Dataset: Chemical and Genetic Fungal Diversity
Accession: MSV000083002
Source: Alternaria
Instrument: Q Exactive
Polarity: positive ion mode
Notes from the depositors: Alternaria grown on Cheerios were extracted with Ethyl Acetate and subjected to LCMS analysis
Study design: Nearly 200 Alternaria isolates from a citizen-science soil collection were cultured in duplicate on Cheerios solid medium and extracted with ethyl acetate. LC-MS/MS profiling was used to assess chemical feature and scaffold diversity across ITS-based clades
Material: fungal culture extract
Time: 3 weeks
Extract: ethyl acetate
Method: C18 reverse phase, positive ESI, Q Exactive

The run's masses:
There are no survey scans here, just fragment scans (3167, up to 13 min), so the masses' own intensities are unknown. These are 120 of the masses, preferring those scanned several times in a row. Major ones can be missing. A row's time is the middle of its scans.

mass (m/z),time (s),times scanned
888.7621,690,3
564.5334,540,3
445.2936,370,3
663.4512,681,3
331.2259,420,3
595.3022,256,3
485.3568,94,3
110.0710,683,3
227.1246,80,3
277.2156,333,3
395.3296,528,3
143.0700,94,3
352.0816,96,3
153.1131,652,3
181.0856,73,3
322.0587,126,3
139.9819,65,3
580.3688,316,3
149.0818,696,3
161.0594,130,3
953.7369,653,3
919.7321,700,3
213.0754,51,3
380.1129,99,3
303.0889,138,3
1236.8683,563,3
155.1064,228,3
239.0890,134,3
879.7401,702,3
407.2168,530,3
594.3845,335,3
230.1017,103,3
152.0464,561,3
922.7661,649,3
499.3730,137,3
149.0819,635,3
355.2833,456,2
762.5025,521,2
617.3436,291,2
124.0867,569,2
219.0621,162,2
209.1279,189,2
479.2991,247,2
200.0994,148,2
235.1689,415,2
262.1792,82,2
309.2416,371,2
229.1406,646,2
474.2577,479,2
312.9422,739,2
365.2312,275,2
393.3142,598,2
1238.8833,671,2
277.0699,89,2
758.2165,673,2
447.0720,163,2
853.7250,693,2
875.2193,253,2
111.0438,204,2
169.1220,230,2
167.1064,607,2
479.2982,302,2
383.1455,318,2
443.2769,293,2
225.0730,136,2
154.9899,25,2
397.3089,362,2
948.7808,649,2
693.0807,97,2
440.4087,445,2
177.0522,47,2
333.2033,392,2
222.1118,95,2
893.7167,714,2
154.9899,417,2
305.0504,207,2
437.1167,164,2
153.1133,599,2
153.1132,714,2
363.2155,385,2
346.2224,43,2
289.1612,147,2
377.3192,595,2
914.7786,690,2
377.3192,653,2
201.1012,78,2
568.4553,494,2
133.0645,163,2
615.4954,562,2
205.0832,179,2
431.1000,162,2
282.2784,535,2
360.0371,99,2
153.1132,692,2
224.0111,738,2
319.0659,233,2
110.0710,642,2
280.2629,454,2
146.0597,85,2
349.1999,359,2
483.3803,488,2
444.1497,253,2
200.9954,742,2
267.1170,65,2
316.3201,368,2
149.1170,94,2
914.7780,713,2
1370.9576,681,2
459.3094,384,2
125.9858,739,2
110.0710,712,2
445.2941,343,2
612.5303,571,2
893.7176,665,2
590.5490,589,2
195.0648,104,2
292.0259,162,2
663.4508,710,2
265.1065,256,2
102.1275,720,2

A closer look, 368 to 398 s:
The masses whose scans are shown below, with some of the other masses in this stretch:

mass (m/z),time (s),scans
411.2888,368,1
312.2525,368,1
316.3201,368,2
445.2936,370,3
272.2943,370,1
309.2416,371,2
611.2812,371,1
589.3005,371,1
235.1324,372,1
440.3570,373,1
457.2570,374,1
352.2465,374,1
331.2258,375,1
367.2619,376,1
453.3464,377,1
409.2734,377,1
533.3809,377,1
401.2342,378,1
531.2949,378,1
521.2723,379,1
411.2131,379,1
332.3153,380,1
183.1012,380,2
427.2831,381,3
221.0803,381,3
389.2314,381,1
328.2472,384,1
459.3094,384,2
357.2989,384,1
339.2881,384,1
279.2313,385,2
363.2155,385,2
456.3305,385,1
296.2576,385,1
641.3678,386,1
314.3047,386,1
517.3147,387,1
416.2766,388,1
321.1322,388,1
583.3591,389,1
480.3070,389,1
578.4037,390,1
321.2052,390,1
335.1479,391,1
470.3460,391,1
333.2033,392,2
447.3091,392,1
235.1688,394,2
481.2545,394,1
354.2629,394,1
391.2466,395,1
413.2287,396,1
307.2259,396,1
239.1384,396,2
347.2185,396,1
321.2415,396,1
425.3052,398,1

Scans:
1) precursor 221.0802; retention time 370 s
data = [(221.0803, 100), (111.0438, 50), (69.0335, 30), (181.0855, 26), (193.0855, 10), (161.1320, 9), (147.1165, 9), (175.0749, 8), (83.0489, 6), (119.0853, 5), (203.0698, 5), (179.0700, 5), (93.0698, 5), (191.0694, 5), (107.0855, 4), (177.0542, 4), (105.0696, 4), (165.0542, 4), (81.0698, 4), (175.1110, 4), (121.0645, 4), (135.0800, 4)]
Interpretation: Composition C12H13O4+; not identified further.
Fragment ions:
  69.0335: C4H5O+
  81.0698: C6H9+
  83.0489: C5H7O+
  93.0698: C7H9+
  105.0696: C8H9+
  107.0855: C8H11+
  111.0438: C6H7O2+
  119.0853: C9H11+
  121.0645: C8H9O+
  135.0800: C9H11O+
  165.0542: C9H9O3+
  175.0749: C11H11O2+
  177.0542: C10H9O3+
  179.0700: C10H11O3+
  191.0694: C11H11O3+
  193.0855: C11H13O3+
  203.0698: C12H11O3+
  221.0803: C12H13O4+ (precursor)

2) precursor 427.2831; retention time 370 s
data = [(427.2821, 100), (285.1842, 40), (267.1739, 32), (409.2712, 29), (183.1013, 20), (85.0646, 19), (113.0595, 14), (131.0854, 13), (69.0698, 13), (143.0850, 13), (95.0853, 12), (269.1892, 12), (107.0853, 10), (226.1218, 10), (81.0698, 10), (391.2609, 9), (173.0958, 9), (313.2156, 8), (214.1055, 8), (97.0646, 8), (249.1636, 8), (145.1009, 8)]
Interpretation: Composition C27H39O4+; not identified further.
Fragment ions:
  69.0698: C5H9+
  81.0698: C6H9+
  85.0646: C5H9O+
  95.0853: C7H11+
  97.0646: C6H9O+
  107.0853: C8H11+
  113.0595: C6H9O2+
  131.0854: C10H11+
  143.0850: C11H11+
  145.1009: C11H13+
  173.0958: C12H13O+
  183.1013: C10H15O3+
  249.1636: C19H21+
  267.1739: C19H23O+
  269.1892: C19H25O+
  285.1842: C19H25O2+
  313.2156: C21H29O2+
  427.2821: C27H39O4+ (precursor)

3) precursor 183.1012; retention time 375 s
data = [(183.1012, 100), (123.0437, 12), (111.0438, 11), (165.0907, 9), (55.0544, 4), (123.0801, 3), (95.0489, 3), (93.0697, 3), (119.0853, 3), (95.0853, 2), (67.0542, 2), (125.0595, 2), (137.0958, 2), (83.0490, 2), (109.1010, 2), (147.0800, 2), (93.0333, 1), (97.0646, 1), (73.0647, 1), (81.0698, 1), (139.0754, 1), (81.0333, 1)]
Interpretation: Composition C10H15O3+; not identified further.
Fragment ions:
  55.0544: C4H7+
  67.0542: C5H7+
  73.0647: C4H9O+
  81.0333: C5H5O+
  81.0698: C6H9+
  83.0490: C5H7O+
  93.0333: C6H5O+
  93.0697: C7H9+
  95.0489: C6H7O+
  95.0853: C7H11+
  97.0646: C6H9O+
  109.1010: C8H13+
  111.0438: C6H7O2+
  119.0853: C9H11+
  123.0437: C7H7O2+
  123.0801: C8H11O+
  125.0595: C7H9O2+
  137.0958: C9H13O+
  139.0754: C8H11O2+
  147.0800: C10H11O+
  165.0907: C10H13O2+
  183.1012: C10H15O3+ (precursor)

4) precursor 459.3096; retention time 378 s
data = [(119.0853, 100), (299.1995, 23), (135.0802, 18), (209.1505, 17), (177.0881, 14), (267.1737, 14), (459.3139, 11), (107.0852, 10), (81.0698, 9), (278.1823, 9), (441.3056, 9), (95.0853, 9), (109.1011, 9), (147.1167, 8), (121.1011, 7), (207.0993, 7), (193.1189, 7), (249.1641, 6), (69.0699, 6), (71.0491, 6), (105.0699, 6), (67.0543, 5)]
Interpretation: Composition C28H43O5+; not identified further.
Fragment ions:
  67.0543: C5H7+
  69.0699: C5H9+
  71.0491: C4H7O+
  81.0698: C6H9+
  95.0853: C7H11+
  105.0699: C8H9+
  107.0852: C8H11+
  109.1011: C8H13+
  119.0853: C9H11+
  121.1011: C9H13+
  135.0802: C9H11O+
  147.1167: C11H15+
  249.1641: C19H21+
  267.1737: C19H23O+
  299.1995: C20H27O2+
  459.3139: C28H43O5+ (precursor)

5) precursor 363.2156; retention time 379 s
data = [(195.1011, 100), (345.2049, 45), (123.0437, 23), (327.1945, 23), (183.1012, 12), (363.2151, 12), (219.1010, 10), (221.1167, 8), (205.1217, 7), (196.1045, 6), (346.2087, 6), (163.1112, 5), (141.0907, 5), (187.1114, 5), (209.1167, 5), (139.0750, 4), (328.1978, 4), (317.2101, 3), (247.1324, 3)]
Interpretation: Ion C21H31O5+, likely [M+H]+ of C21H30O5; structure open.
Fragment ions:
  123.0437: C7H7O2+
  141.0907: C8H13O2+
  163.1112: C11H15O+
  183.1012: C10H15O3+
  187.1114: C13H15O+
  195.1011: C11H15O3+
  205.1217: C13H17O2+
  209.1167: C12H17O3+
  219.1010: C13H15O3+
  221.1167: C13H17O3+
  327.1945: C21H27O3+
  345.2049: C21H29O4+
  363.2151: C21H31O5+ (precursor)

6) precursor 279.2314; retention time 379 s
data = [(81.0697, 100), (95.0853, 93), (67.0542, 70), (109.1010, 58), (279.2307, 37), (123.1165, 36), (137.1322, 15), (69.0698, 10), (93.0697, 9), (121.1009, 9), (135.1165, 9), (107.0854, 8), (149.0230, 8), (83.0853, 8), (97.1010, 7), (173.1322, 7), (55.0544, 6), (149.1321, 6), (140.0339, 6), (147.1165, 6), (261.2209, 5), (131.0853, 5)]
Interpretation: Composition C18H31O2+; not identified further.
Fragment ions:
  55.0544: C4H7+
  67.0542: C5H7+
  69.0698: C5H9+
  81.0697: C6H9+
  83.0853: C6H11+
  93.0697: C7H9+
  95.0853: C7H11+
  97.1010: C7H13+
  107.0854: C8H11+
  109.1010: C8H13+
  121.1009: C9H13+
  123.1165: C9H15+
  131.0853: C10H11+
  135.1165: C10H15+
  137.1322: C10H17+
  147.1165: C11H15+
  149.1321: C11H17+
  261.2209: C18H29O+
  279.2307: C18H31O2+ (precursor)

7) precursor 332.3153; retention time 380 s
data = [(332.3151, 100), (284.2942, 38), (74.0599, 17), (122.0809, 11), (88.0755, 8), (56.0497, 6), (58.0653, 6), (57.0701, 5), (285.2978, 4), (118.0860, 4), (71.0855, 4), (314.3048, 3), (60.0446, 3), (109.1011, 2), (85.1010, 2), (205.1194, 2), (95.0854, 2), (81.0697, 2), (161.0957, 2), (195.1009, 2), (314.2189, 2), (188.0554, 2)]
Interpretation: Ion formula probably C19H42NO3+.
Fragment ions:
  56.0497: C3H6N+
  57.0701: C4H9+
  58.0653: C3H8N+
  60.0446: C2H6NO+
  71.0855: C5H11+
  74.0599: C3H8NO+
  81.0697: C6H9+
  85.1010: C6H13+
  88.0755: C4H10NO+
  95.0854: C7H11+
  109.1011: C8H13+
  118.0860: C5H12NO2+
  122.0809: C4H12NO3+
  284.2942: C18H38NO+
  314.3048: C19H40NO2+
  332.3151: C19H42NO3+ (precursor)

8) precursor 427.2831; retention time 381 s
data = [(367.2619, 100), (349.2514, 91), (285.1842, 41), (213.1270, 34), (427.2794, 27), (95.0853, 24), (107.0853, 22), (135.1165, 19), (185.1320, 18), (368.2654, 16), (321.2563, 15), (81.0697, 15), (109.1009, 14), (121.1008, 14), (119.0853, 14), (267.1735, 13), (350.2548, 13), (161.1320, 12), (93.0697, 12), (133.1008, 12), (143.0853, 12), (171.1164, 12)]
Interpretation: Composition C27H39O4+; not identified further.
Fragment ions:
  81.0697: C6H9+
  93.0697: C7H9+
  95.0853: C7H11+
  107.0853: C8H11+
  109.1009: C8H13+
  119.0853: C9H11+
  121.1008: C9H13+
  133.1008: C10H13+
  135.1165: C10H15+
  143.0853: C11H11+
  161.1320: C12H17+
  171.1164: C13H15+
  185.1320: C14H17+
  213.1270: C15H17O+
  267.1735: C19H23O+
  285.1842: C19H25O2+
  321.2563: C24H33+
  349.2514: C25H33O+
  367.2619: C25H35O2+
  427.2794: C27H39O4+ (precursor)

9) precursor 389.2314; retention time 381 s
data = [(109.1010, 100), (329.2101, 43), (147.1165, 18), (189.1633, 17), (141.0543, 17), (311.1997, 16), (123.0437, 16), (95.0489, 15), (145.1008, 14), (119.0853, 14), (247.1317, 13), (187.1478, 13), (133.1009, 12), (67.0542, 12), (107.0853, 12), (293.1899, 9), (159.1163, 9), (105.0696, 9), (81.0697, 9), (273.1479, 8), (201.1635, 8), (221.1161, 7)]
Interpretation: Composition C23H33O5+; not identified further.
Fragment ions:
  67.0542: C5H7+
  81.0697: C6H9+
  95.0489: C6H7O+
  105.0696: C8H9+
  107.0853: C8H11+
  109.1010: C8H13+
  119.0853: C9H11+
  123.0437: C7H7O2+
  133.1009: C10H13+
  141.0543: C7H9O3+
  145.1008: C11H13+
  147.1165: C11H15+
  159.1163: C12H15+
  187.1478: C14H19+
  189.1633: C14H21+
  201.1635: C15H21+
  221.1161: C13H17O3+
  247.1317: C15H19O3+
  273.1479: C17H21O3+
  293.1899: C21H25O+
  311.1997: C21H27O2+
  329.2101: C21H29O3+

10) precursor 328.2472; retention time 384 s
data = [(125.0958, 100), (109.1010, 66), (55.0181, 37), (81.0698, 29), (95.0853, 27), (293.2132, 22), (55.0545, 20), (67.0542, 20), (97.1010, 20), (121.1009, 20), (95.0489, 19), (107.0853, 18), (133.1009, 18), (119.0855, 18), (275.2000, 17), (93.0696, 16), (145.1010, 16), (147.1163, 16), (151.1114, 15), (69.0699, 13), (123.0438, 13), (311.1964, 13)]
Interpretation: Ion C18H34NO4+, likely [M+NH4]+ of C18H30O4; structure open.
Fragment ions:
  55.0181: C3H3O+
  55.0545: C4H7+
  67.0542: C5H7+
  69.0699: C5H9+
  81.0698: C6H9+
  93.0696: C7H9+
  95.0489: C6H7O+
  95.0853: C7H11+
  97.1010: C7H13+
  107.0853: C8H11+
  109.1010: C8H13+
  119.0855: C9H11+
  121.1009: C9H13+
  123.0438: C7H7O2+
  125.0958: C8H13O+
  133.1009: C10H13+
  145.1010: C11H13+
  147.1163: C11H15+
  151.1114: C10H15O+
  275.2000: C18H27O2+

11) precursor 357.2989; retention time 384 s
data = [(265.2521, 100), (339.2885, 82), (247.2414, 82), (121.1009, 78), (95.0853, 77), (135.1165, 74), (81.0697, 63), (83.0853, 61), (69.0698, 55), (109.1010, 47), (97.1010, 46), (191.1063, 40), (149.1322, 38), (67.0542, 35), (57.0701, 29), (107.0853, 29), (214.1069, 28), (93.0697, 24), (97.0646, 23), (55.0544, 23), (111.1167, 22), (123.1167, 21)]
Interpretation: Composition C21H41O4+; not identified further.
Fragment ions:
  55.0544: C4H7+
  57.0701: C4H9+
  67.0542: C5H7+
  69.0698: C5H9+
  81.0697: C6H9+
  83.0853: C6H11+
  93.0697: C7H9+
  95.0853: C7H11+
  97.0646: C6H9O+
  97.1010: C7H13+
  107.0853: C8H11+
  109.1010: C8H13+
  111.1167: C8H15+
  121.1009: C9H13+
  123.1167: C9H15+
  135.1165: C10H15+
  149.1322: C11H17+
  247.2414: C18H31+
  265.2521: C18H33O+
  339.2885: C21H39O3+

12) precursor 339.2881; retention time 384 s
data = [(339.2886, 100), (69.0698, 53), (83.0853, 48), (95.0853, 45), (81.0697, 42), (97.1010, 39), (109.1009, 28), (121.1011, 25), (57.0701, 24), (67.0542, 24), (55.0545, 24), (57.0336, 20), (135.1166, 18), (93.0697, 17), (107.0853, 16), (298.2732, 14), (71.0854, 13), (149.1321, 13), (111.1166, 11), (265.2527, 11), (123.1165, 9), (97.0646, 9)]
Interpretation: Composition C21H39O3+; not identified further.
Fragment ions:
  55.0545: C4H7+
  57.0336: C3H5O+
  57.0701: C4H9+
  67.0542: C5H7+
  69.0698: C5H9+
  71.0854: C5H11+
  81.0697: C6H9+
  83.0853: C6H11+
  93.0697: C7H9+
  95.0853: C7H11+
  97.0646: C6H9O+
  97.1010: C7H13+
  107.0853: C8H11+
  109.1009: C8H13+
  111.1166: C8H15+
  121.1011: C9H13+
  123.1165: C9H15+
  135.1166: C10H15+
  149.1321: C11H17+
  265.2527: C18H33O+
  339.2886: C21H39O3+ (precursor)

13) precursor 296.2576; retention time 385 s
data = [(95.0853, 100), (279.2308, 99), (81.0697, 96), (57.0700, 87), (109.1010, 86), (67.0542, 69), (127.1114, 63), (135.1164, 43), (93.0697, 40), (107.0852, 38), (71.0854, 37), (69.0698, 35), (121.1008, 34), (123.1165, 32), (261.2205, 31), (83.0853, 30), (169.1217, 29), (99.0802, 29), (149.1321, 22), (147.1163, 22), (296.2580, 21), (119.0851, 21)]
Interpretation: Composition C18H34NO2+; not identified further.
Fragment ions:
  57.0700: C4H9+
  67.0542: C5H7+
  69.0698: C5H9+
  71.0854: C5H11+
  81.0697: C6H9+
  83.0853: C6H11+
  93.0697: C7H9+
  95.0853: C7H11+
  99.0802: C6H11O+
  107.0852: C8H11+
  109.1010: C8H13+
  119.0851: C9H11+
  121.1008: C9H13+
  123.1165: C9H15+
  127.1114: C8H15O+
  135.1164: C10H15+
  147.1163: C11H15+
  149.1321: C11H17+
  169.1217: C10H17O2+
  261.2205: C18H29O+
  279.2308: C18H31O2+
  296.2580: C18H34NO2+ (precursor)

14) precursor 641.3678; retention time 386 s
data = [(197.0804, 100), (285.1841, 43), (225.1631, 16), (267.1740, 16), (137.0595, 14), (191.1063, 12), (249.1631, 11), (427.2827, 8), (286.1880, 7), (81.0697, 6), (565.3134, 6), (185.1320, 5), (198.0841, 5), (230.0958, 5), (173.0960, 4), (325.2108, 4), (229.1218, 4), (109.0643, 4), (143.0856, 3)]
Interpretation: Low-mass fragments fit 137.0595 C8H9O2+, 81.0697 C6H9+. Tentative formulas, best first: C38H49N4O5+ 0.13.

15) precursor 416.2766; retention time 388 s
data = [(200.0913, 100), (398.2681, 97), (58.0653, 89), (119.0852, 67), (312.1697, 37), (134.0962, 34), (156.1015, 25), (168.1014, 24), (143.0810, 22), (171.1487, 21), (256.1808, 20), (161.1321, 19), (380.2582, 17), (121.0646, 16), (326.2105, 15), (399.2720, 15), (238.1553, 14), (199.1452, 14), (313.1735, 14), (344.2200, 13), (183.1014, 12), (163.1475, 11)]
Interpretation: Ion C25H38NO4+, likely [M+H]+ of C25H37NO4; structure open.
Fragment ions:
  58.0653: C3H8N+
  119.0852: C9H11+
  121.0646: C8H9O+
  134.0962: C9H12N+
  156.1015: C8H14NO2+
  161.1321: C12H17+
  163.1475: C12H19+
  168.1014: C9H14NO2+
  183.1014: C10H15O3+
  200.0913: C9H14NO4+
  238.1553: C14H22O3+•
  256.1808: C18H24O+•
  326.2105: C21H28NO2+
  380.2582: C25H34NO2+
  398.2681: C25H36NO3+
Structure candidates for C25H37NO4 [M+H]+, most likely first:
  CC1CC(C)C2C(C=CC(C3(C)OC3C)C2C(=O)C2=C(O)C(C(C)C)N(C)C2=O)C1 (0.27)
  none of these (0.73)

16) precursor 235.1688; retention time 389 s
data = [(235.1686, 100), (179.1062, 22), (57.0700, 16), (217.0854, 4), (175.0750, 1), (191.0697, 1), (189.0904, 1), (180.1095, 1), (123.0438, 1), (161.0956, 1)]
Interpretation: Ion C15H23O2+, likely [M+H]+ of C15H22O2; structure open.
Fragment ions:
  57.0700: C4H9+
  123.0438: C7H7O2+
  179.1062: C11H15O2+
  235.1686: C15H23O2+ (precursor)
Structure candidates for C15H22O2 [M+H]+, most likely first:
  3,5-Ditert-butyl-4-hydroxybenzaldehyde, CC(C)(C)c1cc(C=O)cc(C(C)(C)C)c1O (0.38)
  3,5-Di-tert-butylsalicylaldehyde, CC(C)(C)c1cc(C=O)c(O)c(C(C)(C)C)c1 (0.19)
  3,5-Di-tert-butylbenzoic acid, CC(C)(C)c1cc(C(=O)O)cc(C(C)(C)C)c1 (0.04)
  none of these (0.39)

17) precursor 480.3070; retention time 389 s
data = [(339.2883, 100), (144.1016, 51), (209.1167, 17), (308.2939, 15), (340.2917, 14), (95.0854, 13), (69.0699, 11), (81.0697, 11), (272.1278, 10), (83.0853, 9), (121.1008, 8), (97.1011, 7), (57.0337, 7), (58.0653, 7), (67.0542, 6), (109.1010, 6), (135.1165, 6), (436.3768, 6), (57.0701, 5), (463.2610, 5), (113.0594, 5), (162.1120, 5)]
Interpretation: LPE 18:1, C23H46NO7P, [M+H]+; lysophosphatidylethanolamine by its class-specific fragments.
Fragment ions:
  57.0337: C3H5O+
  57.0701: C4H9+
  58.0653: C3H8N+
  67.0542: C5H7+
  69.0699: C5H9+
  81.0697: C6H9+
  83.0853: C6H11+
  95.0854: C7H11+
  97.1011: C7H13+
  109.1010: C8H13+
  113.0594: C6H9O2+
  121.1008: C9H13+
  135.1165: C10H15+
  144.1016: C7H14NO2+
  162.1120: C7H16NO3+
  209.1167: C12H17O3+
  308.2939: C20H38NO+
  339.2883: C21H39O3+

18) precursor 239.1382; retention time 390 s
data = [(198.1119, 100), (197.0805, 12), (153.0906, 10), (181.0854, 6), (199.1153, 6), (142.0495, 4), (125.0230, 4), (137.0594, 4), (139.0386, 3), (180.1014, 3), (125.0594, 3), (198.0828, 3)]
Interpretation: Ion formula probably C12H19N2O3+.
Fragment ions:
  125.0230: C6H5O3+
  137.0594: C8H9O2+
  142.0495: C6H8NO3+
  153.0906: C9H13O2+
  181.0854: C10H13O3+
  198.1119: C10H16NO3+

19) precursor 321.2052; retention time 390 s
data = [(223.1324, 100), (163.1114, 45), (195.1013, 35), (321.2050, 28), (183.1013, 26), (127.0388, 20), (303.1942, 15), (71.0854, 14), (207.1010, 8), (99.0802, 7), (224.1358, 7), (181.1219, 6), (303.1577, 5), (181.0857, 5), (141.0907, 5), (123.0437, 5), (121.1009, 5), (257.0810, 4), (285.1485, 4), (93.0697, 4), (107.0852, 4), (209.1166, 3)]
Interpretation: Composition C19H29O4+; not identified further.
Fragment ions:
  71.0854: C5H11+
  99.0802: C6H11O+
  121.1009: C9H13+
  123.0437: C7H7O2+
  127.0388: C6H7O3+
  141.0907: C8H13O2+
  163.1114: C11H15O+
  181.0857: C10H13O3+
  181.1219: C11H17O2+
  183.1013: C10H15O3+
  195.1013: C11H15O3+
  207.1010: C12H15O3+
  223.1324: C13H19O3+
  303.1942: C19H27O3+
  321.2050: C19H29O4+ (precursor)

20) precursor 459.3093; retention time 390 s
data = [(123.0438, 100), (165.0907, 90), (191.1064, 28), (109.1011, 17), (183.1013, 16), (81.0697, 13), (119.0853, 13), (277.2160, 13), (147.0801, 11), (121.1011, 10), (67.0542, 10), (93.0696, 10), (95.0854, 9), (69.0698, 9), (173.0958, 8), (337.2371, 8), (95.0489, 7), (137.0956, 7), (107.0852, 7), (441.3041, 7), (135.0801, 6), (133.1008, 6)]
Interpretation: Composition C28H43O5+; not identified further.
Fragment ions:
  67.0542: C5H7+
  69.0698: C5H9+
  81.0697: C6H9+
  93.0696: C7H9+
  95.0489: C6H7O+
  95.0854: C7H11+
  107.0852: C8H11+
  109.1011: C8H13+
  119.0853: C9H11+
  121.1011: C9H13+
  123.0438: C7H7O2+
  133.1008: C10H13+
  135.0801: C9H11O+
  137.0956: C9H13O+
  147.0801: C10H11O+
  165.0907: C10H13O2+
  173.0958: C12H13O+
  183.1013: C10H15O3+
  191.1064: C12H15O2+
  277.2160: C18H29O2+
  337.2371: C20H33O4+

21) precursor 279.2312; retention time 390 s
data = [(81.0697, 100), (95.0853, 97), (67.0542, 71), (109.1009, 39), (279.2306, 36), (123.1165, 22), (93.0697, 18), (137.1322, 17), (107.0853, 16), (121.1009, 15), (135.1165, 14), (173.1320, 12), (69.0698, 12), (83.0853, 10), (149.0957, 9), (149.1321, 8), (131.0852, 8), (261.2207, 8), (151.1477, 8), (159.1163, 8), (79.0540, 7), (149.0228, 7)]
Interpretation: Composition C18H31O2+; not identified further.
Fragment ions:
  67.0542: C5H7+
  69.0698: C5H9+
  79.0540: C6H7+
  81.0697: C6H9+
  83.0853: C6H11+
  93.0697: C7H9+
  95.0853: C7H11+
  107.0853: C8H11+
  109.1009: C8H13+
  121.1009: C9H13+
  123.1165: C9H15+
  131.0852: C10H11+
  135.1165: C10H15+
  137.1322: C10H17+
  149.0957: C10H13O+
  149.1321: C11H17+
  151.1477: C11H19+
  261.2207: C18H29O+
  279.2306: C18H31O2+ (precursor)

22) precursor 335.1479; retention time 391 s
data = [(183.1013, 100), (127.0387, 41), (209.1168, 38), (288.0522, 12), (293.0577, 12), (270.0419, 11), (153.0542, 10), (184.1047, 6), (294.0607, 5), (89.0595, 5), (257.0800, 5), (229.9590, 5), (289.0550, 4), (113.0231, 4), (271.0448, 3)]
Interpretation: Ion C18H23O6+, likely [M+H]+ of C18H22O6; structure open.
Fragment ions:
  89.0595: C4H9O2+
  127.0387: C6H7O3+
  153.0542: C8H9O3+
  183.1013: C10H15O3+
  209.1168: C12H17O3+
  257.0800: C15H13O4+

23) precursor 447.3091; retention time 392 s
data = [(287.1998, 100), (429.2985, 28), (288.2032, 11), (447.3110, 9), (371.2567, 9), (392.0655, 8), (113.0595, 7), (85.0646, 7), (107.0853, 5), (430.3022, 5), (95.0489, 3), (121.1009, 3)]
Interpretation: Composition C27H43O5+; not identified further.
Fragment ions:
  85.0646: C5H9O+
  107.0853: C8H11+
  113.0595: C6H9O2+
  287.1998: C19H27O2+
  371.2567: C24H35O3+
  429.2985: C27H41O4+
  447.3110: C27H43O5+ (precursor)

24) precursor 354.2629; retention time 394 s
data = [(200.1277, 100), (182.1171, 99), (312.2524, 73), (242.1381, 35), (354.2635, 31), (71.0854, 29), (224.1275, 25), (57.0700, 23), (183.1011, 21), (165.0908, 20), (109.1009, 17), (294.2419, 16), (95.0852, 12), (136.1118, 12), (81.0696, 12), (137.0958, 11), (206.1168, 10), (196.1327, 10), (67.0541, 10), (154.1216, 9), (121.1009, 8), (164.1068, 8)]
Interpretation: Composition C20H36NO4+; not identified further.
Fragment ions:
  57.0700: C4H9+
  67.0541: C5H7+
  71.0854: C5H11+
  81.0696: C6H9+
  95.0852: C7H11+
  109.1009: C8H13+
  121.1009: C9H13+
  136.1118: C9H14N+
  137.0958: C9H13O+
  154.1216: C9H16NO+
  164.1068: C10H14NO+
  165.0908: C10H13O2+
  182.1171: C10H16NO2+
  183.1011: C10H15O3+
  196.1327: C11H18NO2+
  200.1277: C10H18NO3+
  224.1275: C12H18NO3+
  242.1381: C12H20NO4+
  294.2419: C18H32NO2+
  312.2524: C18H34NO3+
  354.2635: C20H36NO4+ (precursor)

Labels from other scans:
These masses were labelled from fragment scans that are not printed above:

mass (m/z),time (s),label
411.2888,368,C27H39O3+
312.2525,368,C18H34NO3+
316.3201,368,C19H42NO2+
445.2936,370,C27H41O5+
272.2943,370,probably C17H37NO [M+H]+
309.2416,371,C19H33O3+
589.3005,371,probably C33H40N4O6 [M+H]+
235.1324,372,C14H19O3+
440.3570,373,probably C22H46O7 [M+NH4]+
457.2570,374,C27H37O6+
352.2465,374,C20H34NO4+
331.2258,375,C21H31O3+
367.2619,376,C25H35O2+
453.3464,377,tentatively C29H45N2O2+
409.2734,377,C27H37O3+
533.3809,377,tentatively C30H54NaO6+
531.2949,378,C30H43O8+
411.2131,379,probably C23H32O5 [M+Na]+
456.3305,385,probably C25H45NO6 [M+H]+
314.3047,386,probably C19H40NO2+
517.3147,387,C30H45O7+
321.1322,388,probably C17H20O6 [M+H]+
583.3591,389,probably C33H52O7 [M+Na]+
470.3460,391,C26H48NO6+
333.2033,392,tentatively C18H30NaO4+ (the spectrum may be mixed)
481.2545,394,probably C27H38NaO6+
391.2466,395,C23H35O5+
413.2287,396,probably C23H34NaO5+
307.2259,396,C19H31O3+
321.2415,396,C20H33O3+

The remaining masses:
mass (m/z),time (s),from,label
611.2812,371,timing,probably [M+Na]+ of the molecule that gives 589.3005 (C33H40N4O6)
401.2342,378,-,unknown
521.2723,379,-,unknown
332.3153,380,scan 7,tentatively C19H42NO3+
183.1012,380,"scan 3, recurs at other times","C10H15O3+ (perhaps background, or a peak's tail)"
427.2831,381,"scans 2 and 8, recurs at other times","C27H39O4+ (perhaps background, or a peak's tail)"
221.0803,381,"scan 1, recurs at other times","C12H13O4+ (perhaps background, or a peak's tail)"
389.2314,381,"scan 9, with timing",probably [M+H]+ of the molecule that gives 411.2131 (C23H32O5)
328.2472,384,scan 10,probably C18H30O4 [M+NH4]+
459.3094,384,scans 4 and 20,C28H43O5+
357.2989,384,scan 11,C21H41O4+
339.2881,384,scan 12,C21H39O3+
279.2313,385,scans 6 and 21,C18H31O2+
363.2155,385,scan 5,probably C21H30O5 [M+H]+
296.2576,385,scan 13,C18H34NO2+
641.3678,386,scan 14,unknown
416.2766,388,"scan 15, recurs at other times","probably C25H37NO4 [M+H]+ (perhaps background, or a peak's tail)"
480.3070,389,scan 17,"LPE 18:1, C23H46NO7P [M+H]+"
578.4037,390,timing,probably [M+NH4]+ of the molecule that gives 583.3591 (C33H52O7)
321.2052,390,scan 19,C19H29O4+
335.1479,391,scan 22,probably C18H22O6 [M+H]+
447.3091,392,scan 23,C27H43O5+
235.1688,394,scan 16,probably C15H22O2 [M+H]+
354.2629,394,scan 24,C20H36NO4+
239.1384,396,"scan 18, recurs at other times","tentatively C12H19N2O3+ (perhaps background, or a peak's tail)"
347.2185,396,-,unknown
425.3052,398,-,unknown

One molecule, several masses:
- At 371 s, 2 masses probably come from one molecule, C33H40N4O6: 589.3005 [M+H]+ and 611.2812 [M+Na]+.
- At 379 s, 2 masses probably come from one molecule, C23H32O5: 411.2131 [M+Na]+ and 389.2314 [M+H]+.
- At 389 s, 2 masses probably come from one molecule, C33H52O7: 583.3591 [M+Na]+ and 578.4037 [M+NH4]+.